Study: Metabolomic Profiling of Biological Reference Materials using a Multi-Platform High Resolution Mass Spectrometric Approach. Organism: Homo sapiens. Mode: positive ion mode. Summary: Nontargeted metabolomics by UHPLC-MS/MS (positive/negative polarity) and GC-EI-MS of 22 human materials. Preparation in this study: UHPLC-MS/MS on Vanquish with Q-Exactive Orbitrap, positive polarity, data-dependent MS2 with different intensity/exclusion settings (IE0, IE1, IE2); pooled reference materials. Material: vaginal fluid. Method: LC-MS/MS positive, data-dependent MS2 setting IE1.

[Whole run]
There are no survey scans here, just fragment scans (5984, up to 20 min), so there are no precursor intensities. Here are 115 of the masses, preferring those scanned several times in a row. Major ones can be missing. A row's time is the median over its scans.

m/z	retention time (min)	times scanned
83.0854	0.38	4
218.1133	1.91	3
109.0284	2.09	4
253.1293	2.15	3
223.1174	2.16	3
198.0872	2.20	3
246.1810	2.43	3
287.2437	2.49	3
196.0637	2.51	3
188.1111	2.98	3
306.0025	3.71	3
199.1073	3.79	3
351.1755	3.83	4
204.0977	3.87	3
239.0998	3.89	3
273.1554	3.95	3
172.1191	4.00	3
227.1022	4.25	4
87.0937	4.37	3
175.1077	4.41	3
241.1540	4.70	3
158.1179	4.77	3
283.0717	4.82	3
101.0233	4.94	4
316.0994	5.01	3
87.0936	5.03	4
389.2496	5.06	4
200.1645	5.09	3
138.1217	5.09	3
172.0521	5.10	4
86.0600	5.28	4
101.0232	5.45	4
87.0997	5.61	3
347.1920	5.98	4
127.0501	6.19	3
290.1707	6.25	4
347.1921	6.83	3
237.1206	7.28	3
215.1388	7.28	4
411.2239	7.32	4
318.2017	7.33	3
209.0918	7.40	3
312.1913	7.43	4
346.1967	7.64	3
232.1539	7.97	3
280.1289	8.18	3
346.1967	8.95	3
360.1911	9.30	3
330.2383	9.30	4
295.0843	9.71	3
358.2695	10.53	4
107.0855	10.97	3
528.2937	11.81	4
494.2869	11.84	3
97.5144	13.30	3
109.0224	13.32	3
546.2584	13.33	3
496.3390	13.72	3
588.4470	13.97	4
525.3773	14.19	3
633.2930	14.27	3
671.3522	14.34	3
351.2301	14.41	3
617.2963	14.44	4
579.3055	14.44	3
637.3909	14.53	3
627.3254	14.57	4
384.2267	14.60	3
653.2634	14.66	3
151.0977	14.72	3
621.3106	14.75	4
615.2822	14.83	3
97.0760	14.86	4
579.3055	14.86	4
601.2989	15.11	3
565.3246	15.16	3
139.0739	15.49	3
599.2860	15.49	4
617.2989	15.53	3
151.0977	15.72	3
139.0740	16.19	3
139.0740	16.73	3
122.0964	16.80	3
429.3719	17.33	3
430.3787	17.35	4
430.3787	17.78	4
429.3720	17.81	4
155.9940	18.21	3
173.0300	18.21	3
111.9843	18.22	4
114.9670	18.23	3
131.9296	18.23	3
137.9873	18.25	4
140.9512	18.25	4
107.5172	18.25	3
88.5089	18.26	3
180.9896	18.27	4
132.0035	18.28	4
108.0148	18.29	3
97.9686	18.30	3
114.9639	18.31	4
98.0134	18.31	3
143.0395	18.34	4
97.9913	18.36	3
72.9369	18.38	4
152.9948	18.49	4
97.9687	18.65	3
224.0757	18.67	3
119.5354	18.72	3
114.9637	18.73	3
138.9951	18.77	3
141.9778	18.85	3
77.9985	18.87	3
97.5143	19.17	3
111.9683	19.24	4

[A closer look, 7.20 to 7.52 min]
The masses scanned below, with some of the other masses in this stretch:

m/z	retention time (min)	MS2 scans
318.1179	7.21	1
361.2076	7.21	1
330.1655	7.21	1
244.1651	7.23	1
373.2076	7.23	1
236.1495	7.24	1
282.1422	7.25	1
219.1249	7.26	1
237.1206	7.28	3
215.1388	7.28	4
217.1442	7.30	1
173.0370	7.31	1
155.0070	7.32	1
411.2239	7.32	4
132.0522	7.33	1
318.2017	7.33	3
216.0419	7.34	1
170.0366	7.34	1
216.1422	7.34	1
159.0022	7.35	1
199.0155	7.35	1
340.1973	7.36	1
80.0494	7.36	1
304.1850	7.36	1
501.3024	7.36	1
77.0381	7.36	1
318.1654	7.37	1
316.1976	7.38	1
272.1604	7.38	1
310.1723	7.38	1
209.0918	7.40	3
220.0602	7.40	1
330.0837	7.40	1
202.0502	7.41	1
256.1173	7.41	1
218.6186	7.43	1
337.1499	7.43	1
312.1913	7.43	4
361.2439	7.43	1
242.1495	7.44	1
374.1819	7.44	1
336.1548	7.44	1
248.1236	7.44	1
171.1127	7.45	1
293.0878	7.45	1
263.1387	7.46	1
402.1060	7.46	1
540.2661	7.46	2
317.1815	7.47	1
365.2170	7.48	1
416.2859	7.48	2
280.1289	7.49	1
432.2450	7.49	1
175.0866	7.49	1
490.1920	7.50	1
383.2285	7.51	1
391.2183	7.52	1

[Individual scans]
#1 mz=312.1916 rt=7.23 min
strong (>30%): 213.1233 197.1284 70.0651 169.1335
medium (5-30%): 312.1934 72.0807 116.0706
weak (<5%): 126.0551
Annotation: Characteristic ions: 70.0651 pyrrolinium (proline/pyrrolidine immonium). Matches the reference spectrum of Val-pro-pro. Formula C15H25N3O4, ion [M+H]+, structure O=C(C1CCCN1C(=O)C(N)C(C)C)N1CCCC1C(=O)O.

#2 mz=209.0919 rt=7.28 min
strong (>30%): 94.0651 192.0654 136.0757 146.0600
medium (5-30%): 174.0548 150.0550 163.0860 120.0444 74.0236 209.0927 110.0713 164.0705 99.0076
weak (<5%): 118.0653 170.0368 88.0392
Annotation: Kynurenine, C10H12N2O3, [M+H]+, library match (level 2). SMILES Nc1ccccc1C(=O)CC(N)C(=O)O Isomers are not excluded.

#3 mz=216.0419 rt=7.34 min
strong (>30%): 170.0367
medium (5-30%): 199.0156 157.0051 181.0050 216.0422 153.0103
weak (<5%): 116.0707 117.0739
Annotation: Peaks explained: 199.0156 C9H8ClO3+, 170.0367 C8H9ClNO+, 157.0051 C7H6ClO2+. Level 2: 3-Chlorotyrosine | C9H10ClNO3 | [M+H]+ | C(N)(Cc1ccc(O)c(Cl)c1)C(=O)O Stereochemistry is not determined.

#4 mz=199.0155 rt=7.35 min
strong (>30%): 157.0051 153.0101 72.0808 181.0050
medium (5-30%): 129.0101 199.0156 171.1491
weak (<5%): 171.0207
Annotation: Elutes with scan 3, and the two masses fit one molecule, C9H10ClNO3, as [M+H]+ there and [M+H-NH3]+ here. The ion is then C9H8ClO3+.

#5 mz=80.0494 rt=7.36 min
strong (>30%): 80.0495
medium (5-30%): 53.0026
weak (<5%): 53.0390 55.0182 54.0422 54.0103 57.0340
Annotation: Neutral losses: HCN to 53.0390. Ion formula C5H6N+; adduct and structure open. Possibly formed in the source.

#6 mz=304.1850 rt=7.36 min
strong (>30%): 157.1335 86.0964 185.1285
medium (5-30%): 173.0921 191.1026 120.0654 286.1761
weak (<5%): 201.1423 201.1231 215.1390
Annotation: Fragments: 191.1026 C7H15N2O4+, 185.1285 C9H17N2O2+, 173.0921 C7H13N2O3+, 157.1335 C8H17N2O+, 120.0654 C4H10NO3+, 86.0964 C5H12N+. Likely formula C13H25N3O5 ([M+H]+, ion C13H26N3O5+). (p = 0.99) Likely class: Polypeptides.

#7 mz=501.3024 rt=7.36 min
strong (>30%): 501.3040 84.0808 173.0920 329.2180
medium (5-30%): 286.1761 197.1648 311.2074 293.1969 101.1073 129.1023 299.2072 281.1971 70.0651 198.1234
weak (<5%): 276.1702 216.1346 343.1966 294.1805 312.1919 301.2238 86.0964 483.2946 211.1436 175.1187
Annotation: Assigned product ions: 173.0920 C7H13N2O3+, 84.0808 C5H10N+. Best ion formula, uncertain: C22H41N6O7+. (p = 0.83)

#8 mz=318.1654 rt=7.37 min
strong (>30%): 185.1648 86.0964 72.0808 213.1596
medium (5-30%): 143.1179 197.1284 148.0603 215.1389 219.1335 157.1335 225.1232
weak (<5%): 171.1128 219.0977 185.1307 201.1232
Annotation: Likely formula C13H23N3O6 ([M+H]+, ion C13H24N3O6+). (p = 0.95)

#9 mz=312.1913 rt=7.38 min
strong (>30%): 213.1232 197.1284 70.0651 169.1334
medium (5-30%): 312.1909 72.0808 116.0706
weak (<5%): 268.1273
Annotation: Fragment formulas: 213.1232 C10H17N2O3+, 197.1284 C10H17N2O2+, 70.0651 C4H8N+. [M+H]+ of Val-pro-pro (C15H25N3O4); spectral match. CC(C)C(N)C(=O)N1CCCC1C(=O)N1CCCC1C(=O)O

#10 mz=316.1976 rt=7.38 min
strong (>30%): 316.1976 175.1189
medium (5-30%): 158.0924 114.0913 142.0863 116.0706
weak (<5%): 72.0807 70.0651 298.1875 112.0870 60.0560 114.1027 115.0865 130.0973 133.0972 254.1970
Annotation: Fragment formulas: 175.1189 C6H15N4O2+, 158.0924 C6H12N3O2+, 116.0706 C5H10NO2+, 114.0913 C6H12NO+. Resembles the [M+H]+ spectrum of isoleucylarginine (CCC(C)C(N)C(=O)NC(CCCN=C(N)N)C(=O)O, m/z 288.2030); the precursor differs by +CO. That gives C13H25N5O4 ([M+H]+). The scaffold is a hypothesis.

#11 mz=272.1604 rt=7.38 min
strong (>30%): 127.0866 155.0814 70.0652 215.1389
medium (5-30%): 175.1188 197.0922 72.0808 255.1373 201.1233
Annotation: Assigned product ions: 155.0814 C7H11N2O2+, 127.0866 C6H11N2O+. [M+H]+ of C12H21N3O4; a weak lead is Gly-Pro-Val, CC(C)C(NC(=O)C1CCCN1C(=O)CN)C(=O)O or something close to it. (p = 0.67) Likely class: Polypeptides.

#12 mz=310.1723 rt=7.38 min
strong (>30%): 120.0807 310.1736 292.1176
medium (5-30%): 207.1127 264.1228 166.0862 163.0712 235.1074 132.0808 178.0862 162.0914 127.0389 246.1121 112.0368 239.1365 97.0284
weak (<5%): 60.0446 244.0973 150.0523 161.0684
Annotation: Low-mass fragments fit 127.0389 C6H7O3+, 97.0284 C5H5O2+. No formula scored well. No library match.

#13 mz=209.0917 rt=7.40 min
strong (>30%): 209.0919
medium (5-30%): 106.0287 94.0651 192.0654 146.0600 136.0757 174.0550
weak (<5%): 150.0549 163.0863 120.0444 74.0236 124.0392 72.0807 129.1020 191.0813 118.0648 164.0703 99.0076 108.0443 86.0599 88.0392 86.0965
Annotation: Peaks explained: 192.0654 C10H10NO3+, 106.0287 C6H4NO+, 94.0651 C6H8N+. Ion formula C10H13N2O3+; adduct and structure open. Possibly formed in the source. (p = 1.00)

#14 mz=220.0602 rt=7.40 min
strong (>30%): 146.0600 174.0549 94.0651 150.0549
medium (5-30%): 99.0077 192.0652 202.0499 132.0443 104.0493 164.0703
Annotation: Fragments: 174.0549 C10H8NO2+, 146.0600 C9H8NO+. Ion formula C11H10NO4+; adduct and structure open. (p = 1.00)

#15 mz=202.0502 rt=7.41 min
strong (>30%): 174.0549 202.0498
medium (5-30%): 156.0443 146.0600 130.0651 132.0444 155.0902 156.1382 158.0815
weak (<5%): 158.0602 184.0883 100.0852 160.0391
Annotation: Peaks explained: 174.0549 C10H8NO2+, 156.0443 C10H6NO+. Ion formula C11H8NO3+; adduct and structure open. (p = 1.00)

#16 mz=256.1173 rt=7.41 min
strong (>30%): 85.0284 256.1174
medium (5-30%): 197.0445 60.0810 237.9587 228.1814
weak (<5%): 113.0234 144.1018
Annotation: Fragment formulas: 197.0445 C9H9O5+, 113.0234 C5H5O3+, 85.0284 C4H5O2+, 60.0810 C3H10N+. Ion formula C12H18NO5+; adduct and structure open. (p = 0.99)

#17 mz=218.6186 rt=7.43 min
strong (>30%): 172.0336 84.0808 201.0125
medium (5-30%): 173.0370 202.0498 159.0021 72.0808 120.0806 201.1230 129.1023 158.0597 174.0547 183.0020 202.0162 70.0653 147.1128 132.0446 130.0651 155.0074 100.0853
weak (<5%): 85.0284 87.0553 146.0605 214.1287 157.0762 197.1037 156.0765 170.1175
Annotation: No formula scored well. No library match.

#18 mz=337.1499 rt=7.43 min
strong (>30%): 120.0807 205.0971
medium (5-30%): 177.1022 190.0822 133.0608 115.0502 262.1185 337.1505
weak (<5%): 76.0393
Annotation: Assigned product ions: 205.0971 C11H13N2O2+, 120.0807 C8H10N+. Likely formula C15H20N4O5 ([M+H]+, ion C15H21N4O5+). (p = 0.98).
Possible structures for C15H20N4O5 [M+H]+ (probability): NC(Cc1ccccc1)C(=O)NCC(=O)NCC(=O)NCC(=O)O (in silico) (0.21); other (0.79)

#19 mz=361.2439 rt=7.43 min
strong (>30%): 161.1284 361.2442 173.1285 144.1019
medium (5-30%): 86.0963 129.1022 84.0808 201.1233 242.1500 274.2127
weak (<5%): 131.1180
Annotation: Assigned ions: 173.1285 C8H17N2O2+, 161.1284 C7H17N2O2+, 144.1019 C7H14NO2+, 129.1022 C6H13N2O+, 86.0963 C5H12N+, 84.0808 C5H10N+. Likely formula C16H32N4O5 ([M+H]+, ion C16H33N4O5+). (p = 0.97)

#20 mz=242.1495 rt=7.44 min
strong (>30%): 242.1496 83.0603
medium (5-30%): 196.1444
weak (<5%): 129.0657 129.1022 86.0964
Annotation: Assigned product ions: 196.1444 C10H18N3O+, 129.0657 C5H9N2O2+, 83.0603 C4H7N2+. Likely formula C11H19N3O3 ([M+H]+, ion C11H20N3O3+). (p = 0.88).
Possible structures for C11H19N3O3 [M+H]+ (probability): CCC(C)C(NC(=O)C1CCC(N)=N1)C(=O)O (in silico) (0.10); CC(C)CC(NC(=O)C1CCC(N)=N1)C(=O)O (in silico) (0.09); other (0.81)

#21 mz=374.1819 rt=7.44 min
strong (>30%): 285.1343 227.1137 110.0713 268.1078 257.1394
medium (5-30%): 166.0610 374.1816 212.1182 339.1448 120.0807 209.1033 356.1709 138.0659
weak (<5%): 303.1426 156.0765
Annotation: Neutral losses: H2O + NH3 to 339.1448. Assigned product ions: 285.1343 C15H17N4O2+, 227.1137 C9H15N4O3+, 110.0713 C5H8N3+. [M+H]+ of C18H23N5O4; probably CC(NC(=O)C(Cc1cnc[nH]1)NC(=O)C(N)Cc1ccccc1)C(=O)O or a near isomer. (p = 0.83)

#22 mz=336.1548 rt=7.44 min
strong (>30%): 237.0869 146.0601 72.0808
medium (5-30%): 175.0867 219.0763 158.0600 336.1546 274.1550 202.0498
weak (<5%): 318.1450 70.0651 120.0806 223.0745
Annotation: Fragment formulas: 237.0869 C11H13N2O4+, 219.0763 C11H11N2O3+, 175.0867 C10H11N2O+, 158.0600 C10H8NO+, 146.0601 C9H8NO+, 72.0808 C4H10N+. Likely formula C16H21N3O5 ([M+H]+, ion C16H22N3O5+). (p = 0.85). Likely class: Carboxylic acids and derivatives.
Possible structures for C16H21N3O5 [M+H]+ (probability): CC(C)C(N)C(=O)NC(CC1(O)C(=O)Nc2ccccc21)C(=O)O (in silico) (0.16); other (0.84)

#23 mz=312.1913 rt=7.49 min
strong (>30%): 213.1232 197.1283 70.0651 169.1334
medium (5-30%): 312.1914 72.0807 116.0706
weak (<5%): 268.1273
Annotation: Assigned ions: 213.1232 C10H17N2O3+, 197.1283 C10H17N2O2+, 169.1334 C9H17N2O+, 116.0706 C5H10NO2+, 72.0807 C4H10N+, 70.0651 C4H8N+. [M+H]+ of Val-pro-pro (C15H25N3O4); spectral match. CC(C)C(N)C(=O)N1CCCC1C(=O)N1CCCC1C(=O)O

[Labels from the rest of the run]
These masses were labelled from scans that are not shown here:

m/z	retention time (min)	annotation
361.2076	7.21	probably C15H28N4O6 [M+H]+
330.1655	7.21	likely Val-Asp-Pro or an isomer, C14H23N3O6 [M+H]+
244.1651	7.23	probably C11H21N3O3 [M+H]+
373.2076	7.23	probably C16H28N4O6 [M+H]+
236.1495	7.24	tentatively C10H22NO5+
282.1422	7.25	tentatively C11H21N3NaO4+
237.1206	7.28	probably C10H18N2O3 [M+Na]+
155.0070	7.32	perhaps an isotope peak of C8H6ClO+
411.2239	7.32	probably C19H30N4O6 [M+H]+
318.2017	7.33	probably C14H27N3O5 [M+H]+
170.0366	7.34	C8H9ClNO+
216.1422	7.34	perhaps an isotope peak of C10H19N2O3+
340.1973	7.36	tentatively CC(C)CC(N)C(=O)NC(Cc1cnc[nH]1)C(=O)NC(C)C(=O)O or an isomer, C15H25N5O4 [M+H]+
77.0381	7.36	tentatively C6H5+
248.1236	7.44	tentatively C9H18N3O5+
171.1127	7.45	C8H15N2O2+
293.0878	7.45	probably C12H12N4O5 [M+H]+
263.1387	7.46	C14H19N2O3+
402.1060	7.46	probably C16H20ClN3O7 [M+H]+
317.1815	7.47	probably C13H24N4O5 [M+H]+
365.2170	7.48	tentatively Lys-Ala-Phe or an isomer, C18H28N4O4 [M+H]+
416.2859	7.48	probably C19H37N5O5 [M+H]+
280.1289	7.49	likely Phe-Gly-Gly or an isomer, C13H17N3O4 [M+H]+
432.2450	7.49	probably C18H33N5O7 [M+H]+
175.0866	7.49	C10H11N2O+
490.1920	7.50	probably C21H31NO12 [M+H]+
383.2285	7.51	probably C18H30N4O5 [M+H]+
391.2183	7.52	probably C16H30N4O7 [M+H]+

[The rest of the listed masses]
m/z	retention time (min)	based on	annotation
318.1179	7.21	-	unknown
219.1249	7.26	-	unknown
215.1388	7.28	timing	probably [M+H]+ of the molecule that gives 237.1206 (C10H18N2O3)
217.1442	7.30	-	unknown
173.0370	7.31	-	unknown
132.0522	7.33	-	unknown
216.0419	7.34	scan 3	putatively 3-Chlorotyrosine, C9H10ClNO3 [M+H]+
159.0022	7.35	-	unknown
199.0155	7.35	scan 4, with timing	probably [M+H-NH3]+ of the molecule that gives 216.0419 (putatively 3-Chlorotyrosine)
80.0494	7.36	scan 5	probably C5H6N+
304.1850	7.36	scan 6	probably C13H25N3O5 [M+H]+
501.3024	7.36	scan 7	tentatively C22H41N6O7+
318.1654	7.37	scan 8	probably C13H23N3O6 [M+H]+
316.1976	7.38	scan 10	probably C13H25N5O4 [M+H]+
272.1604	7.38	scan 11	tentatively Gly-Pro-Val or an isomer, C12H21N3O4 [M+H]+
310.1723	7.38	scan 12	unknown
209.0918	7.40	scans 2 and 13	putatively Kynurenine, C10H12N2O3 [M+H]+
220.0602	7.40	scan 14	C11H10NO4+
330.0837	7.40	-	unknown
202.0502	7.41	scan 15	C11H8NO3+
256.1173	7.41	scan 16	C12H18NO5+
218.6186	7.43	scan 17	unknown
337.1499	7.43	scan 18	probably C15H20N4O5 [M+H]+
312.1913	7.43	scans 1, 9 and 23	putatively Val-pro-pro, C15H25N3O4 [M+H]+
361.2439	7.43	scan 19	probably C16H32N4O5 [M+H]+
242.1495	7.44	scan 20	probably C11H19N3O3 [M+H]+
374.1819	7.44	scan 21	likely CC(NC(=O)C(Cc1cnc[nH]1)NC(=O)C(N)Cc1ccccc1)C(=O)O or an isomer, C18H23N5O4 [M+H]+
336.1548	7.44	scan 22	probably C16H21N3O5 [M+H]+
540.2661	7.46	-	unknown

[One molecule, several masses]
- At 7.28 min, 2 masses probably come from one molecule, C10H18N2O3: 237.1206 [M+Na]+ and 215.1388 [M+H]+.
- At 7.34 min, 2 masses probably come from one molecule, putatively 3-Chlorotyrosine (C9H10ClNO3): 216.0419 [M+H]+ and 199.0155 [M+H-NH3]+.